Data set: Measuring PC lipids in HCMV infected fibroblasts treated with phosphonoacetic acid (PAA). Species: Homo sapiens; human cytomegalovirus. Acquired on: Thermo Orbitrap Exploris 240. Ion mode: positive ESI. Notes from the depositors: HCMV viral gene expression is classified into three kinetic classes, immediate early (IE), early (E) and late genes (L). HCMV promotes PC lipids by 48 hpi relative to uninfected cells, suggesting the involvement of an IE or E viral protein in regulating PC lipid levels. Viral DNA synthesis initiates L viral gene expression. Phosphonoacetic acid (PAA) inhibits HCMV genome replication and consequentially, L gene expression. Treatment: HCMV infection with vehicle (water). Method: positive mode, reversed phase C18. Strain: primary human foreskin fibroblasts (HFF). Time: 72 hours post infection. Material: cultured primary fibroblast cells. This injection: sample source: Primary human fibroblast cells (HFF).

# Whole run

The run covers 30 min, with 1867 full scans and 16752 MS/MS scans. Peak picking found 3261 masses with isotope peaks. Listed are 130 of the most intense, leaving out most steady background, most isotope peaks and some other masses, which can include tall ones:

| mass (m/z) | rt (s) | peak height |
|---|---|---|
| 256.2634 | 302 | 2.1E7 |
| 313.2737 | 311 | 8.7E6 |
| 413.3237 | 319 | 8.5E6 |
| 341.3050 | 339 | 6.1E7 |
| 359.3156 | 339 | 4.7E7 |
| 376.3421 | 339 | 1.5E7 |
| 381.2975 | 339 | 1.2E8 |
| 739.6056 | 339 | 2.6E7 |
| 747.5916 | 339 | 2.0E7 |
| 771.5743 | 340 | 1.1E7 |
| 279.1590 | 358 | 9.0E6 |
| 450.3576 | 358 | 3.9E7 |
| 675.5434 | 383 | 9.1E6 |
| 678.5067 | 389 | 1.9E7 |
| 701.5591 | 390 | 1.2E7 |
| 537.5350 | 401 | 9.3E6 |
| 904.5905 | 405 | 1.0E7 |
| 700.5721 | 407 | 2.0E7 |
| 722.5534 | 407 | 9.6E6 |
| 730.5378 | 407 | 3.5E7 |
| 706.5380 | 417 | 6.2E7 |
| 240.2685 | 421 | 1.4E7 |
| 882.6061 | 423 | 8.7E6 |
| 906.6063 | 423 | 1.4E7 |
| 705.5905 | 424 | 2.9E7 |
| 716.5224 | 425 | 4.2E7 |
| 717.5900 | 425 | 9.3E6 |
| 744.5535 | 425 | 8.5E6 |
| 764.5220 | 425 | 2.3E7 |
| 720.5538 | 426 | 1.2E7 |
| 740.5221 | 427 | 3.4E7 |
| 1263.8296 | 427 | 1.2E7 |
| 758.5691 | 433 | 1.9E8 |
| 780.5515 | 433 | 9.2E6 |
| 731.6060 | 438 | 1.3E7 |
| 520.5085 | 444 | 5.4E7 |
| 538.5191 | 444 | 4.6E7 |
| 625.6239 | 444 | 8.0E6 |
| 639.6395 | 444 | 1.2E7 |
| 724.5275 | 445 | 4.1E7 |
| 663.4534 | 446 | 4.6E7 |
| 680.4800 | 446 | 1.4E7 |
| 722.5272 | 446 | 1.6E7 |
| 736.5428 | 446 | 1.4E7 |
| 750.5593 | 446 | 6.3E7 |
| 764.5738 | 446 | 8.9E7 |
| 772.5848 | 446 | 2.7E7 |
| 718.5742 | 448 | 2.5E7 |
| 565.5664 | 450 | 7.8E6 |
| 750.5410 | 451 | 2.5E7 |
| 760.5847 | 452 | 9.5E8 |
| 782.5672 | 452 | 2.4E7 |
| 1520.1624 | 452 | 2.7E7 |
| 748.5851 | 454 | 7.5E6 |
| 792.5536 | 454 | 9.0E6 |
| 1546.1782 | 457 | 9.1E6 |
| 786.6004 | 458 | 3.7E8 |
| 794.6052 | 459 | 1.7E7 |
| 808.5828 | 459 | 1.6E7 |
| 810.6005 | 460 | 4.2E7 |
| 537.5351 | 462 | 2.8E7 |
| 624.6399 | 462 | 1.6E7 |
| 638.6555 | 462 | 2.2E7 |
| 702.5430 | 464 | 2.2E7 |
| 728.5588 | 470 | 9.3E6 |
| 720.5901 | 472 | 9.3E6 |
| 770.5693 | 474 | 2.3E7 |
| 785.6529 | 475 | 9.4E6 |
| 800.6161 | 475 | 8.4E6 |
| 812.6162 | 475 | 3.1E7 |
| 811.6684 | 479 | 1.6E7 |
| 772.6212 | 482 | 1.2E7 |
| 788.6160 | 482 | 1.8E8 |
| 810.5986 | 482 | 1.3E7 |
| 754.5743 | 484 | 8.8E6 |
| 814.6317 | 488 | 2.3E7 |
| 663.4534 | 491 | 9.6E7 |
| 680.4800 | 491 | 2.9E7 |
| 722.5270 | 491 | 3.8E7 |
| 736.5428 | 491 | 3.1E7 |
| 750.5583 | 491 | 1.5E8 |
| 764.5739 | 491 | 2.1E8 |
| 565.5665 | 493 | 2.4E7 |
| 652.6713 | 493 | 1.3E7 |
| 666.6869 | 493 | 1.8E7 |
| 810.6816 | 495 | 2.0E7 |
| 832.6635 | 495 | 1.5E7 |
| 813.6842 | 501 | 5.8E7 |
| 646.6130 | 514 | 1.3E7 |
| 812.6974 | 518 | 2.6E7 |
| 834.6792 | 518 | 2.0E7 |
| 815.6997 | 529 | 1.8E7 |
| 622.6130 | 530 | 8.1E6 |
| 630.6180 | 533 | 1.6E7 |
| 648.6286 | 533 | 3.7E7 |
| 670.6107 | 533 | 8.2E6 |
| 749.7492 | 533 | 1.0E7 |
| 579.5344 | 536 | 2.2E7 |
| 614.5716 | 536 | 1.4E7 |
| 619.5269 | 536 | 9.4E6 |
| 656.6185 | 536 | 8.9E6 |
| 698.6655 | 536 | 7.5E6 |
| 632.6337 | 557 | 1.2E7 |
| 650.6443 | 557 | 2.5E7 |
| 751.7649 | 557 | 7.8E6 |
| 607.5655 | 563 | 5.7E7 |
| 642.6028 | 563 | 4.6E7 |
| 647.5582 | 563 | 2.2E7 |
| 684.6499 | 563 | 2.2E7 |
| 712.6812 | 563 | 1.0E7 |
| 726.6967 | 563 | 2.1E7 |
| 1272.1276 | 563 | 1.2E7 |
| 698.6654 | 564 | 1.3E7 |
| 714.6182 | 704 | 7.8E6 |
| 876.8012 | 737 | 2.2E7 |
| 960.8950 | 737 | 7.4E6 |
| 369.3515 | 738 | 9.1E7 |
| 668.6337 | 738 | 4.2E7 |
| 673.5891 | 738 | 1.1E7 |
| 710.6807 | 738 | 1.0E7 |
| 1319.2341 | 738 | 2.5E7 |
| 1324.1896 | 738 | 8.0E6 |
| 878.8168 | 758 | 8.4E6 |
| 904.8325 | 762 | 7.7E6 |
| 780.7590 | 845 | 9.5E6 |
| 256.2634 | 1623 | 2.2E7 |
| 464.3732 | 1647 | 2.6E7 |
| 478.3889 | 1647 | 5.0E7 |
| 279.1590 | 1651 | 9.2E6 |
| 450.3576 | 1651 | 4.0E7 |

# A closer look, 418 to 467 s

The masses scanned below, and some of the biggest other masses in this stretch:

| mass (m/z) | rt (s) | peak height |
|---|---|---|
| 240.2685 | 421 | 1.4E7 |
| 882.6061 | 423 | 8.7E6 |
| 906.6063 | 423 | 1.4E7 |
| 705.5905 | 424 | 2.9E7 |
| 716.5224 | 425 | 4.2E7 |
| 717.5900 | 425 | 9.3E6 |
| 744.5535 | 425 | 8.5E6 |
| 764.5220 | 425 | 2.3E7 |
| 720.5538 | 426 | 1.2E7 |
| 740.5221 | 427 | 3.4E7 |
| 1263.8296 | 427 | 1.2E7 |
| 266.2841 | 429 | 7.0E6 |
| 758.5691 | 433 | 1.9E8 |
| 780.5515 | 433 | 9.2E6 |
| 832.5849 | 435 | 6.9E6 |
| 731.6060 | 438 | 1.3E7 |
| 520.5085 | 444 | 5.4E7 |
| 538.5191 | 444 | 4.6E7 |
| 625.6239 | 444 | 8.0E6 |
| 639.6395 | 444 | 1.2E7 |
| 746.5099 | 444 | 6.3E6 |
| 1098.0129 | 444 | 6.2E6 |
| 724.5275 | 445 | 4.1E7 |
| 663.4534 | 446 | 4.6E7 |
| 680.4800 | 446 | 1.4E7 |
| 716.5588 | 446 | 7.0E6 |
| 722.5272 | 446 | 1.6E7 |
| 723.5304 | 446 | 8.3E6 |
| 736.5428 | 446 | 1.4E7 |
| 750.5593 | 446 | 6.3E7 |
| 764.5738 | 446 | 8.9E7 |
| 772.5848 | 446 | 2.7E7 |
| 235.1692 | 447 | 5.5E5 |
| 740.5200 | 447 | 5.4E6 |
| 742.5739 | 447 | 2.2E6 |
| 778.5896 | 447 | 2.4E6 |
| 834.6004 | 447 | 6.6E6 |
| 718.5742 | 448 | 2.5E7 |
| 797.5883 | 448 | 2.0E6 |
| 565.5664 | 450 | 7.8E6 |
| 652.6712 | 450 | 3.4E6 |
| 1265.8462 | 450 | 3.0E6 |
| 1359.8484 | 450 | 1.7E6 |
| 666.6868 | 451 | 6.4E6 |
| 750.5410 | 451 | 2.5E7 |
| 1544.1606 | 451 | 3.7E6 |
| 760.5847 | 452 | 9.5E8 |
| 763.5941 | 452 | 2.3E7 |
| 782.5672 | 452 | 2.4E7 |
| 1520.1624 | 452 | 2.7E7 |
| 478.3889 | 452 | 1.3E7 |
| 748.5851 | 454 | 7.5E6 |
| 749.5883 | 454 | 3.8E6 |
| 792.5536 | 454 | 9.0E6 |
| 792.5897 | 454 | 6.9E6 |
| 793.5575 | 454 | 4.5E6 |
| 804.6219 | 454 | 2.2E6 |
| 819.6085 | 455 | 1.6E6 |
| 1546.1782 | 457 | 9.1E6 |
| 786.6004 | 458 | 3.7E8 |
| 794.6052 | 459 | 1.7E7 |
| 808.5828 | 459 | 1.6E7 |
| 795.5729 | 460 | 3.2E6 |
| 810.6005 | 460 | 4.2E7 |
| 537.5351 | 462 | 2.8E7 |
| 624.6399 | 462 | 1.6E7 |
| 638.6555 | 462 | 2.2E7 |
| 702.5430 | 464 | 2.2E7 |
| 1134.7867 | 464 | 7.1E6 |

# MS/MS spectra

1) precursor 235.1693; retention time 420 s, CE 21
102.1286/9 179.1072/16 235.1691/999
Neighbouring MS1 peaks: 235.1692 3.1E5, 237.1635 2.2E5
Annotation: Ion formula probably C15H23O2+. A better scan would help confirm this. Confidence 0.85.
Assigned peaks:
179.1072: C11H15O2+ (loss of C4H8)
235.1691: precursor

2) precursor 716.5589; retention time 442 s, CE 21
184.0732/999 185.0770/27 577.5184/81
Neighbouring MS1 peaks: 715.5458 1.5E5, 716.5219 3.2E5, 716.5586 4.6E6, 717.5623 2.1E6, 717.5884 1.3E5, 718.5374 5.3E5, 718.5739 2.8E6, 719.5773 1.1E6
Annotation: Likely formula C40H78NO7P ([M+H]+, ion C40H79NO7P+). Confidence 0.94. Likely class: Glycerophospholipids.
Assigned peaks:
184.0732: C5H15NO4P+
577.5184: C37H69O4+ (loss of C3H10NO3P)

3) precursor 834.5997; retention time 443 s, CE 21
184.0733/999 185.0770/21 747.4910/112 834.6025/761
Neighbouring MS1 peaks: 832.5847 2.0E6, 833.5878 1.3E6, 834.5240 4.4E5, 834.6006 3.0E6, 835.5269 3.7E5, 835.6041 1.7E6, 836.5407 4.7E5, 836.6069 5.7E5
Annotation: Likely formula C48H84NO8P ([M+H]+, ion C48H85NO8P+). Confidence 0.87.
Assigned peaks:
184.0733: C5H15NO4P+
834.6025: precursor

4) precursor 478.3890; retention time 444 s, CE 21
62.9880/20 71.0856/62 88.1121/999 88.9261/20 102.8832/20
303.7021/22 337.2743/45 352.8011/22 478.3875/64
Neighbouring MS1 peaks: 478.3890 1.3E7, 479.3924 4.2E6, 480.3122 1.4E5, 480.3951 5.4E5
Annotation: Ion formula probably C29H52NO4+. Confidence 0.88. Likely class: Steroids and steroid derivatives.
Assigned peaks:
71.0856: C5H11+
88.1121: C5H14N+
337.2743: C21H37O3+ (loss of C8H15NO)
478.3875: precursor

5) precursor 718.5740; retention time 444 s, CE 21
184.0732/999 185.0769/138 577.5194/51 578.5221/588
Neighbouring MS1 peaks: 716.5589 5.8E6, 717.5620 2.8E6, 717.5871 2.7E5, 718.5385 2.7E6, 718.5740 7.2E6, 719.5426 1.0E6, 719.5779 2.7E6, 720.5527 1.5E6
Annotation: [M+H]+ of PC O-32:1, C40H80NO7P (rule-based lipid annotation). Only the total of carbons and double bonds is known.
Assigned peaks:
184.0732: C5H15NO4P+
577.5194: C37H69O4+

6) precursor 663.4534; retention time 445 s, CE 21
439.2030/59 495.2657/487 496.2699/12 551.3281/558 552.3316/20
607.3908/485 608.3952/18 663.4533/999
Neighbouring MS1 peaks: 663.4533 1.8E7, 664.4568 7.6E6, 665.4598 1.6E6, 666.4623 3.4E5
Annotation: Likely Tris(2,4-di-tert-butylphenyl)phosphate, CC(C)(C)c1ccc(OP(=O)(Oc2ccc(C(C)(C)C)cc2C(C)(C)C)Oc2ccc(C(C)(C)C)cc2C(C)(C)C)c(C(C)(C)C)c1 (C42H63O4P, [M+H]+). Confidence 0.81.
Assigned peaks:
439.2030: C26H32O4P+
495.2657: C30H40O4P+ (loss of C12H24)
551.3281: C34H48O4P+ (loss of C8H16)
607.3908: C38H56O4P+ (loss of C4H8)
663.4533: precursor
Ranked candidates for C42H63O4P [M+H]+:
Tris(2,4-di-tert-butylphenyl)phosphate, CC(C)(C)c1ccc(OP(=O)(Oc2ccc(C(C)(C)C)cc2C(C)(C)C)Oc2ccc(C(C)(C)C)cc2C(C)(C)C)c(C(C)(C)C)c1 (81%)
not listed (19%)

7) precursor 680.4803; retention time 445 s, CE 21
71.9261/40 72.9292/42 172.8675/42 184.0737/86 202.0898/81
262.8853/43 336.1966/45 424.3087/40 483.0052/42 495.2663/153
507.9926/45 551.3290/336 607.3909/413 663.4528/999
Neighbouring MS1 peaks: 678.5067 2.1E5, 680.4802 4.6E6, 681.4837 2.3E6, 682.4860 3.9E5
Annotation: Comes out with scan 6, and together they fit one molecule, C42H63O4P, as [M+H]+ there and [M+NH4]+ here. Likely Tris(2,4-di-tert-butylphenyl)phosphate, CC(C)(C)c1ccc(OP(=O)(Oc2ccc(C(C)(C)C)cc2C(C)(C)C)Oc2ccc(C(C)(C)C)cc2C(C)(C)C)c(C(C)(C)C)c1 (C42H63O4P, [M+NH4]+). Confidence 0.71. Likely class: Organic phosphoric acids and derivatives.
Assigned peaks:
184.0737: C5H15NO4P+
495.2663: C30H40O4P+ (loss of C12H27N)
551.3290: C34H48O4P+ (loss of C8H19N)
607.3909: C38H56O4P+ (loss of C4H11N)
663.4528: C42H64O4P+ (loss of NH3)
Ranked candidates for C42H63O4P [M+NH4]+:
Tris(2,4-di-tert-butylphenyl)phosphate, CC(C)(C)c1ccc(OP(=O)(Oc2ccc(C(C)(C)C)cc2C(C)(C)C)Oc2ccc(C(C)(C)C)cc2C(C)(C)C)c(C(C)(C)C)c1 (71%)
not listed (29%)

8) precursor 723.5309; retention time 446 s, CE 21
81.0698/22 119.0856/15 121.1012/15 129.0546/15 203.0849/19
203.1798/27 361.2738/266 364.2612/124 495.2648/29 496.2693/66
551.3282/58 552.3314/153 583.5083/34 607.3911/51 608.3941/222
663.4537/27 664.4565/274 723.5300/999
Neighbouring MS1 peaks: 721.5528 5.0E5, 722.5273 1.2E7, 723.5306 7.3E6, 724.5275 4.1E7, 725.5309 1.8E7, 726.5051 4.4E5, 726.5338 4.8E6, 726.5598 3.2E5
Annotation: Mass differences fit C3H9N to 664.4565. No confident formula. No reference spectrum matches.

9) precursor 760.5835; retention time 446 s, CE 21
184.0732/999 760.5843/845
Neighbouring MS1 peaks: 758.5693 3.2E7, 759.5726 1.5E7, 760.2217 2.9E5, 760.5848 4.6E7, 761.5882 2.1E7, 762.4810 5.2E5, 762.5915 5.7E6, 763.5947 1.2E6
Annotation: Likely formula C42H82NO8P ([M+H]+, ion C42H83NO8P+). Confidence 0.81.
Assigned peaks:
184.0732: C5H15NO4P+
760.5843: precursor

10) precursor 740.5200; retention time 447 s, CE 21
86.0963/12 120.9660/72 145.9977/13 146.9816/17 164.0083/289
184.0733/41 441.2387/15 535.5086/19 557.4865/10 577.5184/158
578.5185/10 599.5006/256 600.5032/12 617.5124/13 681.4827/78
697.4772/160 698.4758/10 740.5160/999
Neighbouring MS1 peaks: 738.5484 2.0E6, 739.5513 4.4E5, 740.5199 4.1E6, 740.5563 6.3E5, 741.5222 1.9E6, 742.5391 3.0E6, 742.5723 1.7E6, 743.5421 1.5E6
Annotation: Ion formula C39H76NNaO8P+; adduct and structure open. Confidence 0.92.
Assigned peaks:
145.9977: C2H6NNaO3P+
146.9816: C2H5NaO4P+
164.0083: C2H8NNaO4P+
441.2387: C21H39NaO6P+
535.5086: C35H67O3+
577.5184: C37H69O4+ (loss of C2H7NNaO4P)
599.5006: C37H68NaO4+ (loss of C2H8NO4P)
617.5124: C37H70NaO5+ (loss of C2H6NO3P)
681.4827: C37H71NaO7P+ (loss of C2H5NO)
697.4772: C37H71NaO8P+ (loss of C2H5N)
740.5160: precursor

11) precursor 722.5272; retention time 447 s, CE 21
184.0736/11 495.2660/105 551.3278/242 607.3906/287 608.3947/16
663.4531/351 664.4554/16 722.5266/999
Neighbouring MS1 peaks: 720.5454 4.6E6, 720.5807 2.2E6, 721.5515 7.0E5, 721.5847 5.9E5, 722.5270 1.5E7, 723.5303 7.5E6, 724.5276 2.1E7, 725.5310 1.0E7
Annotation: Mass differences fit C3H9N to 663.4531. Ranked ion formulas (unconfirmed): C45H73NO4P+, score 0.25. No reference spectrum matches.

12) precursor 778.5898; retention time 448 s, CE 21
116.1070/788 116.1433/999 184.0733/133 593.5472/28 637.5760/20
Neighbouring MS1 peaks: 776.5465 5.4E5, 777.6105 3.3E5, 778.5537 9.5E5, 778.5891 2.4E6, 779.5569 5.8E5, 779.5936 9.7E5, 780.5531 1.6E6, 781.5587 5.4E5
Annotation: No confident formula. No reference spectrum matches.

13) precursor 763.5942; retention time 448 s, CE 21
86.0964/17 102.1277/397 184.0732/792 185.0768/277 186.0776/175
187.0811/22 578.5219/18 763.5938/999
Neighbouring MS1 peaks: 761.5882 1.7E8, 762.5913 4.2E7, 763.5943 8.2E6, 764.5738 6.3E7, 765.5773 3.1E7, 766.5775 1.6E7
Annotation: Ion formula probably C41H84N2O8P+. Confidence 0.68.
Assigned peaks:
102.1277: C6H16N+
184.0732: C5H15NO4P+
763.5938: precursor

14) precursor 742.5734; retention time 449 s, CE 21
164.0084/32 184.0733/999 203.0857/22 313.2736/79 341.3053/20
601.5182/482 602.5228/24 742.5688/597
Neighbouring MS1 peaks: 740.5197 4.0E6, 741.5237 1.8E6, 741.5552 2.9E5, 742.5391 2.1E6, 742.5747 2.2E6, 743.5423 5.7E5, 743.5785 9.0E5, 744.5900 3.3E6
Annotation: [M+H]+ of PC O-34:3, C42H80NO7P (rule-based lipid annotation).
Assigned peaks:
184.0733: C5H15NO4P+
313.2736: C19H37O3+
601.5182: C39H69O4+
742.5688: precursor

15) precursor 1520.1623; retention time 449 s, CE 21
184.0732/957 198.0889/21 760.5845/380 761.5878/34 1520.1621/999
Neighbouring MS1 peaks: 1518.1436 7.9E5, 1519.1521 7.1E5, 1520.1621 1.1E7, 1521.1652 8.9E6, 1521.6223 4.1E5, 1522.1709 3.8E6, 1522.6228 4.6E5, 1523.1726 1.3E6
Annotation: Elutes with scan 9, and together they fit one molecule, C42H82NO8P, as [M+H]+ there and [2M+H]+ here. Probably PC 34:1, C42H82NO8P, as [2M+H]+. Another ion of the same compound would help confirm this. Confidence 0.76.
Assigned peaks:
184.0732: C5H15NO4P+
1520.1621: precursor

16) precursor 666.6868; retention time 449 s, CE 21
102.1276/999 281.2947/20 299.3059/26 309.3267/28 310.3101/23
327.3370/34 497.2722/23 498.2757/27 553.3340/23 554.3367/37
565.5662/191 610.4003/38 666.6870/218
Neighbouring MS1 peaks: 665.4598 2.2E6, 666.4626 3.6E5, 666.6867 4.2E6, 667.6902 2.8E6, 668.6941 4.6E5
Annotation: Ranked ion formulas (unconfirmed): C42H88N3O2+, score 0.55. Under C42H88N3O2+: peaks explained: 565.5662 C36H73N2O2+, 102.1276 C6H16N+. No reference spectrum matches.

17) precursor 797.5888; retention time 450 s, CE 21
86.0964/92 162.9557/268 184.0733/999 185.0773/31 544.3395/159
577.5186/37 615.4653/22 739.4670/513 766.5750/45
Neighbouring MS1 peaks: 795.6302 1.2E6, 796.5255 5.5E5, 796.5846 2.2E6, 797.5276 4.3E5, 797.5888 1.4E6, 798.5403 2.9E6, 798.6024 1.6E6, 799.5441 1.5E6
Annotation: Ion formula probably C45H83NO8P+.

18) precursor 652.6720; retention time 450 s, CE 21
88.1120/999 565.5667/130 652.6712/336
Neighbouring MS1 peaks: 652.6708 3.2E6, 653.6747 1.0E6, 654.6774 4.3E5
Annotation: Ranked ion formulas (unconfirmed): C41H86N3O2+, score 0.75. Under C41H86N3O2+: assigned ions: 565.5667 C36H73N2O2+, 88.1120 C5H14N+. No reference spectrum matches.

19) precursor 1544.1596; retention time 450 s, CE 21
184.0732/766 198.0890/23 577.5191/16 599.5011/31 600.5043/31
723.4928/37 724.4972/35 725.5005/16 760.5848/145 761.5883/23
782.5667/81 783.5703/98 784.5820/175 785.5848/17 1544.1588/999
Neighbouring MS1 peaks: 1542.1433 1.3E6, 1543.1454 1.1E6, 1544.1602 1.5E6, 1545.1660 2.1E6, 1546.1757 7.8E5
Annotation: Ion formula probably C86H165N2O16P2+.
Assigned peaks:
184.0732: C5H15NO4P+
1544.1588: precursor

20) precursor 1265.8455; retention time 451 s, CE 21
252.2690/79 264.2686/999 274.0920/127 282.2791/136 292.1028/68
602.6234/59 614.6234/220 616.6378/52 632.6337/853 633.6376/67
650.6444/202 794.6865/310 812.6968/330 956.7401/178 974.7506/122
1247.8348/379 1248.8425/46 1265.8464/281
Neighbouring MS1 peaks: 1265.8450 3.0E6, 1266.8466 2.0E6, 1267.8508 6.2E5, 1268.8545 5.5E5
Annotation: Likely formula C65H120N2O21 ([M+H]+, ion C65H121N2O21+). Confidence 0.97. Likely class: Sphingolipids.
Assigned peaks:
252.2690: C17H34N+
264.2686: C18H34N+
274.0920: C11H16NO7+
282.2791: C18H36NO+
292.1028: C11H18NO8+
794.6865: C48H92NO7+
812.6968: C48H94NO8+
956.7401: C54H102NO12+
974.7506: C54H104NO13+
1247.8348: C65H119N2O20+ (loss of H2O)
1265.8464: precursor
Ranked candidates for C65H120N2O21 [M+H]+:
GM3 d18:1/24:0, CCCCCCCCCCCCCC=CC(O)C(COC1OC(CO)C(OC2OC(CO)C(O)C(OC3(C(=O)O)CC(O)C(NC(C)=O)C(C(O)C(O)CO)O3)C2O)C(O)C1O)NC(=O)CCCCCCCCCCCCCCCCCCCCCCC (14%)
not listed (86%)

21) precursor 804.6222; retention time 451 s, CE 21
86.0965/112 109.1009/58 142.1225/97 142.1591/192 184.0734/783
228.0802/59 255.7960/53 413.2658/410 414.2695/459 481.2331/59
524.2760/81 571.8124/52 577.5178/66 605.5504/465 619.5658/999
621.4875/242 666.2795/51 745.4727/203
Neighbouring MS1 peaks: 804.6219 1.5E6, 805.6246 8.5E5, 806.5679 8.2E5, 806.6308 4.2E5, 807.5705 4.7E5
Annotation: No confident formula. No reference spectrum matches.

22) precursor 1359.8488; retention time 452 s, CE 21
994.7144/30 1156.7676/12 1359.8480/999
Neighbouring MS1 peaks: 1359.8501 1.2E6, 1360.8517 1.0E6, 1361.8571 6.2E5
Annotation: Likely formula C68H124N2O23 ([M+Na]+, ion C68H124N2NaO23+). Confidence 0.72.
Assigned peaks:
994.7144: C54H101NNaO13+
1156.7676: C60H111NNaO18+
1359.8480: precursor

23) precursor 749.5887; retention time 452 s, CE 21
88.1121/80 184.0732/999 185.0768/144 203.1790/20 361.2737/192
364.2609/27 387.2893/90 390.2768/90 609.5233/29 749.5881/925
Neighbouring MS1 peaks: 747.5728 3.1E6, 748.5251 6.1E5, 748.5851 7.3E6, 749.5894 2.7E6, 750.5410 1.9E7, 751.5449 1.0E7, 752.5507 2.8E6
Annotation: [M+H]+ of PC 33:0, C41H82NO8P. What was isolated is the M+1 isotope of that ion. Confidence 0.91.

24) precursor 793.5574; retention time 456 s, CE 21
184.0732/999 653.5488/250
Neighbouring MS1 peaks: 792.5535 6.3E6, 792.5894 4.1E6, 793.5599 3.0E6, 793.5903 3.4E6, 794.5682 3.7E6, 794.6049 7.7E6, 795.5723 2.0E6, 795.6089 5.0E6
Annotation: Ion formula C45H79NO8P+; adduct and structure open. What was isolated is the M+1 isotope of that ion. Confidence 0.90. The spectrum may be mixed.

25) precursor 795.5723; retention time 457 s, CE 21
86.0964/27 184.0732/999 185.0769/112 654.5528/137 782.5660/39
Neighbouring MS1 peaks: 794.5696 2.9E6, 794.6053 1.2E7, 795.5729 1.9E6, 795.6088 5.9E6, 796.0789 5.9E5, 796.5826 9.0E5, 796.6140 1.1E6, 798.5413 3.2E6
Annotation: Ion formula C45H81NO8P+; adduct and structure open. What was isolated is the M+1 isotope of that ion. Confidence 0.98. The spectrum may be mixed.

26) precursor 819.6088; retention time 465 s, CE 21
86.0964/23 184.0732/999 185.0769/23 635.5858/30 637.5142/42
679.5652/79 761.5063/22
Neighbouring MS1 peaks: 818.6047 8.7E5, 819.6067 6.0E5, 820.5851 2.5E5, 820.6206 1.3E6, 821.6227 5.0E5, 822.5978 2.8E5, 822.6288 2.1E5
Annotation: Probably PC O-40:7, C48H84NO7P, as [M+H]+. What was isolated is the M+1 isotope of that ion. Confidence 0.79.

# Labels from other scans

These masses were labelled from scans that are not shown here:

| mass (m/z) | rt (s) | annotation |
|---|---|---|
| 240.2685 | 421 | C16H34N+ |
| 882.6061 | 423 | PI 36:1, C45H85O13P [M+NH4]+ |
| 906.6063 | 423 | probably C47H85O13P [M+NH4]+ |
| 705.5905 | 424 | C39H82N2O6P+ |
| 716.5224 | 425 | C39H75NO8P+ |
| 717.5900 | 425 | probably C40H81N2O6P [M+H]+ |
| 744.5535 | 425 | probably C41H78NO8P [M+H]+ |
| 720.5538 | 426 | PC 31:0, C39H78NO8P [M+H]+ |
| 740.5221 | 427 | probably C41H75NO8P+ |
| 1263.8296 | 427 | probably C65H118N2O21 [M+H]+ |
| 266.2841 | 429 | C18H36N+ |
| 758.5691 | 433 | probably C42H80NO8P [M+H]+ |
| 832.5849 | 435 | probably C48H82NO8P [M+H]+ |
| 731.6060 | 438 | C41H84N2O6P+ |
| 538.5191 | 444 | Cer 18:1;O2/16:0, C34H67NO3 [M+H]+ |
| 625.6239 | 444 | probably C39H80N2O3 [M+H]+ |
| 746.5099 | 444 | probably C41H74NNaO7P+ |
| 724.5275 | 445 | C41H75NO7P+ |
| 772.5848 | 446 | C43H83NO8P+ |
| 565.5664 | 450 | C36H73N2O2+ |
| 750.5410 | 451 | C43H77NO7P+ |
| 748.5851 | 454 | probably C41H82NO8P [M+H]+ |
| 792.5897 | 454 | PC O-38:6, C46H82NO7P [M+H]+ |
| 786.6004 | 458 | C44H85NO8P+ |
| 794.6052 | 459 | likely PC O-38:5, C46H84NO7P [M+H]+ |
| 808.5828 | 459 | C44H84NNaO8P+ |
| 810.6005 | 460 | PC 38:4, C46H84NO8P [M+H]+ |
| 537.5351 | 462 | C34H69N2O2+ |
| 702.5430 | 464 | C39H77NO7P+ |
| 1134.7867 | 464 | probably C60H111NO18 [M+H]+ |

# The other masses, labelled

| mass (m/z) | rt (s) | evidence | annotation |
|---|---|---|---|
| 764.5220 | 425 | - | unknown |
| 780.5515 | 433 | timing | probably [M+Na]+ of the molecule that gives 758.5691 (C42H80NO8P) |
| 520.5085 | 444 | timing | probably [M+H-H2O]+ of the molecule that gives 538.5191 (Cer 18:1;O2/16:0) |
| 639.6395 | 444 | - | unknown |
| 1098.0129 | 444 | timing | probably [2M+Na]+ of the molecule that gives 538.5191 (Cer 18:1;O2/16:0) |
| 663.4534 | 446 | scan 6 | likely Tris(2,4-di-tert-butylphenyl)phosphate, C42H63O4P [M+H]+, usually a lab contaminant |
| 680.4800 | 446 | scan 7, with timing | probably [M+NH4]+ of the molecule that gives 663.4534 (likely Tris(2,4-di-tert-butylphenyl)phosphate), usually a lab contaminant |
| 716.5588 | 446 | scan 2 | probably C40H78NO7P [M+H]+ |
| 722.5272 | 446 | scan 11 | unknown |
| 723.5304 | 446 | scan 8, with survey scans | probably an isotope peak of 722.5272 |
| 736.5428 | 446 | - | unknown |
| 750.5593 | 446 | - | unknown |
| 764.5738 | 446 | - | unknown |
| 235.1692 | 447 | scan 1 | tentatively C15H23O2+ |
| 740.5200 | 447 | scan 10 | C39H76NNaO8P+ |
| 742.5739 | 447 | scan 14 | PC O-34:3, C42H80NO7P [M+H]+ |
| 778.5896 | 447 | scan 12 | unknown |
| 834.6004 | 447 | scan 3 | probably C48H84NO8P [M+H]+ |
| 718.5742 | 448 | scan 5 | PC O-32:1, C40H80NO7P [M+H]+ |
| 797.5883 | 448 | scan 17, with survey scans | probably an isotope peak of 796.5851 |
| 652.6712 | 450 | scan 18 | unknown |
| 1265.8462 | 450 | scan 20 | probably C65H120N2O21 [M+H]+ |
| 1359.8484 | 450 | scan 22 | probably C68H124N2O23 [M+Na]+ |
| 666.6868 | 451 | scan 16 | unknown |
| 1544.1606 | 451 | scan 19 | tentatively C86H165N2O16P2+ |
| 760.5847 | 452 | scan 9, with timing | probably [M+H]+ of the molecule that gives 1520.1624 (likely PC 34:1) |
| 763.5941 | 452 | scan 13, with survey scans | probably an isotope peak of 760.5847, and not the ion that its scan alone suggests |
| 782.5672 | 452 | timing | probably [M+Na]+ of the molecule that gives 1520.1624 (likely PC 34:1) |
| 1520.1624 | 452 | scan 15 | likely PC 34:1, C42H82NO8P [2M+H]+ |
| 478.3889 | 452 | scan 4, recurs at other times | tentatively C29H52NO4+ (perhaps background, or a peak's tail) |
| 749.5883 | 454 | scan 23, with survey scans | probably an isotope peak of 748.5851 |
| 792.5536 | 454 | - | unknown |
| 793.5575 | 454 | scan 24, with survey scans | probably an isotope peak of 792.5536 |
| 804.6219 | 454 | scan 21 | unknown |
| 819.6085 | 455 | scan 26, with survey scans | probably an isotope peak of 818.6063 |
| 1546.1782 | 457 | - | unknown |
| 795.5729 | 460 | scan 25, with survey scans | probably an isotope peak of 794.5696 |
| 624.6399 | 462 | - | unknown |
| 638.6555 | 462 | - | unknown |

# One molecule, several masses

- At 433 s, 2 masses probably come from one molecule, C42H80NO8P: 758.5691 [M+H]+ and 780.5515 [M+Na]+.
- At 444 s, 3 masses probably come from one molecule, Cer 18:1;O2/16:0 (C34H67NO3): 538.5191 [M+H]+, 520.5085 [M+H-H2O]+ and 1098.0129 [2M+Na]+.
- At 446 s, 2 masses probably come from one molecule, likely Tris(2,4-di-tert-butylphenyl)phosphate (C42H63O4P), usually a lab contaminant: 663.4534 [M+H]+ and 680.4800 [M+NH4]+.
- At 452 s, 3 masses probably come from one molecule, likely PC 34:1 (C42H82NO8P): 1520.1624 [2M+H]+, 760.5847 [M+H]+ and 782.5672 [M+Na]+.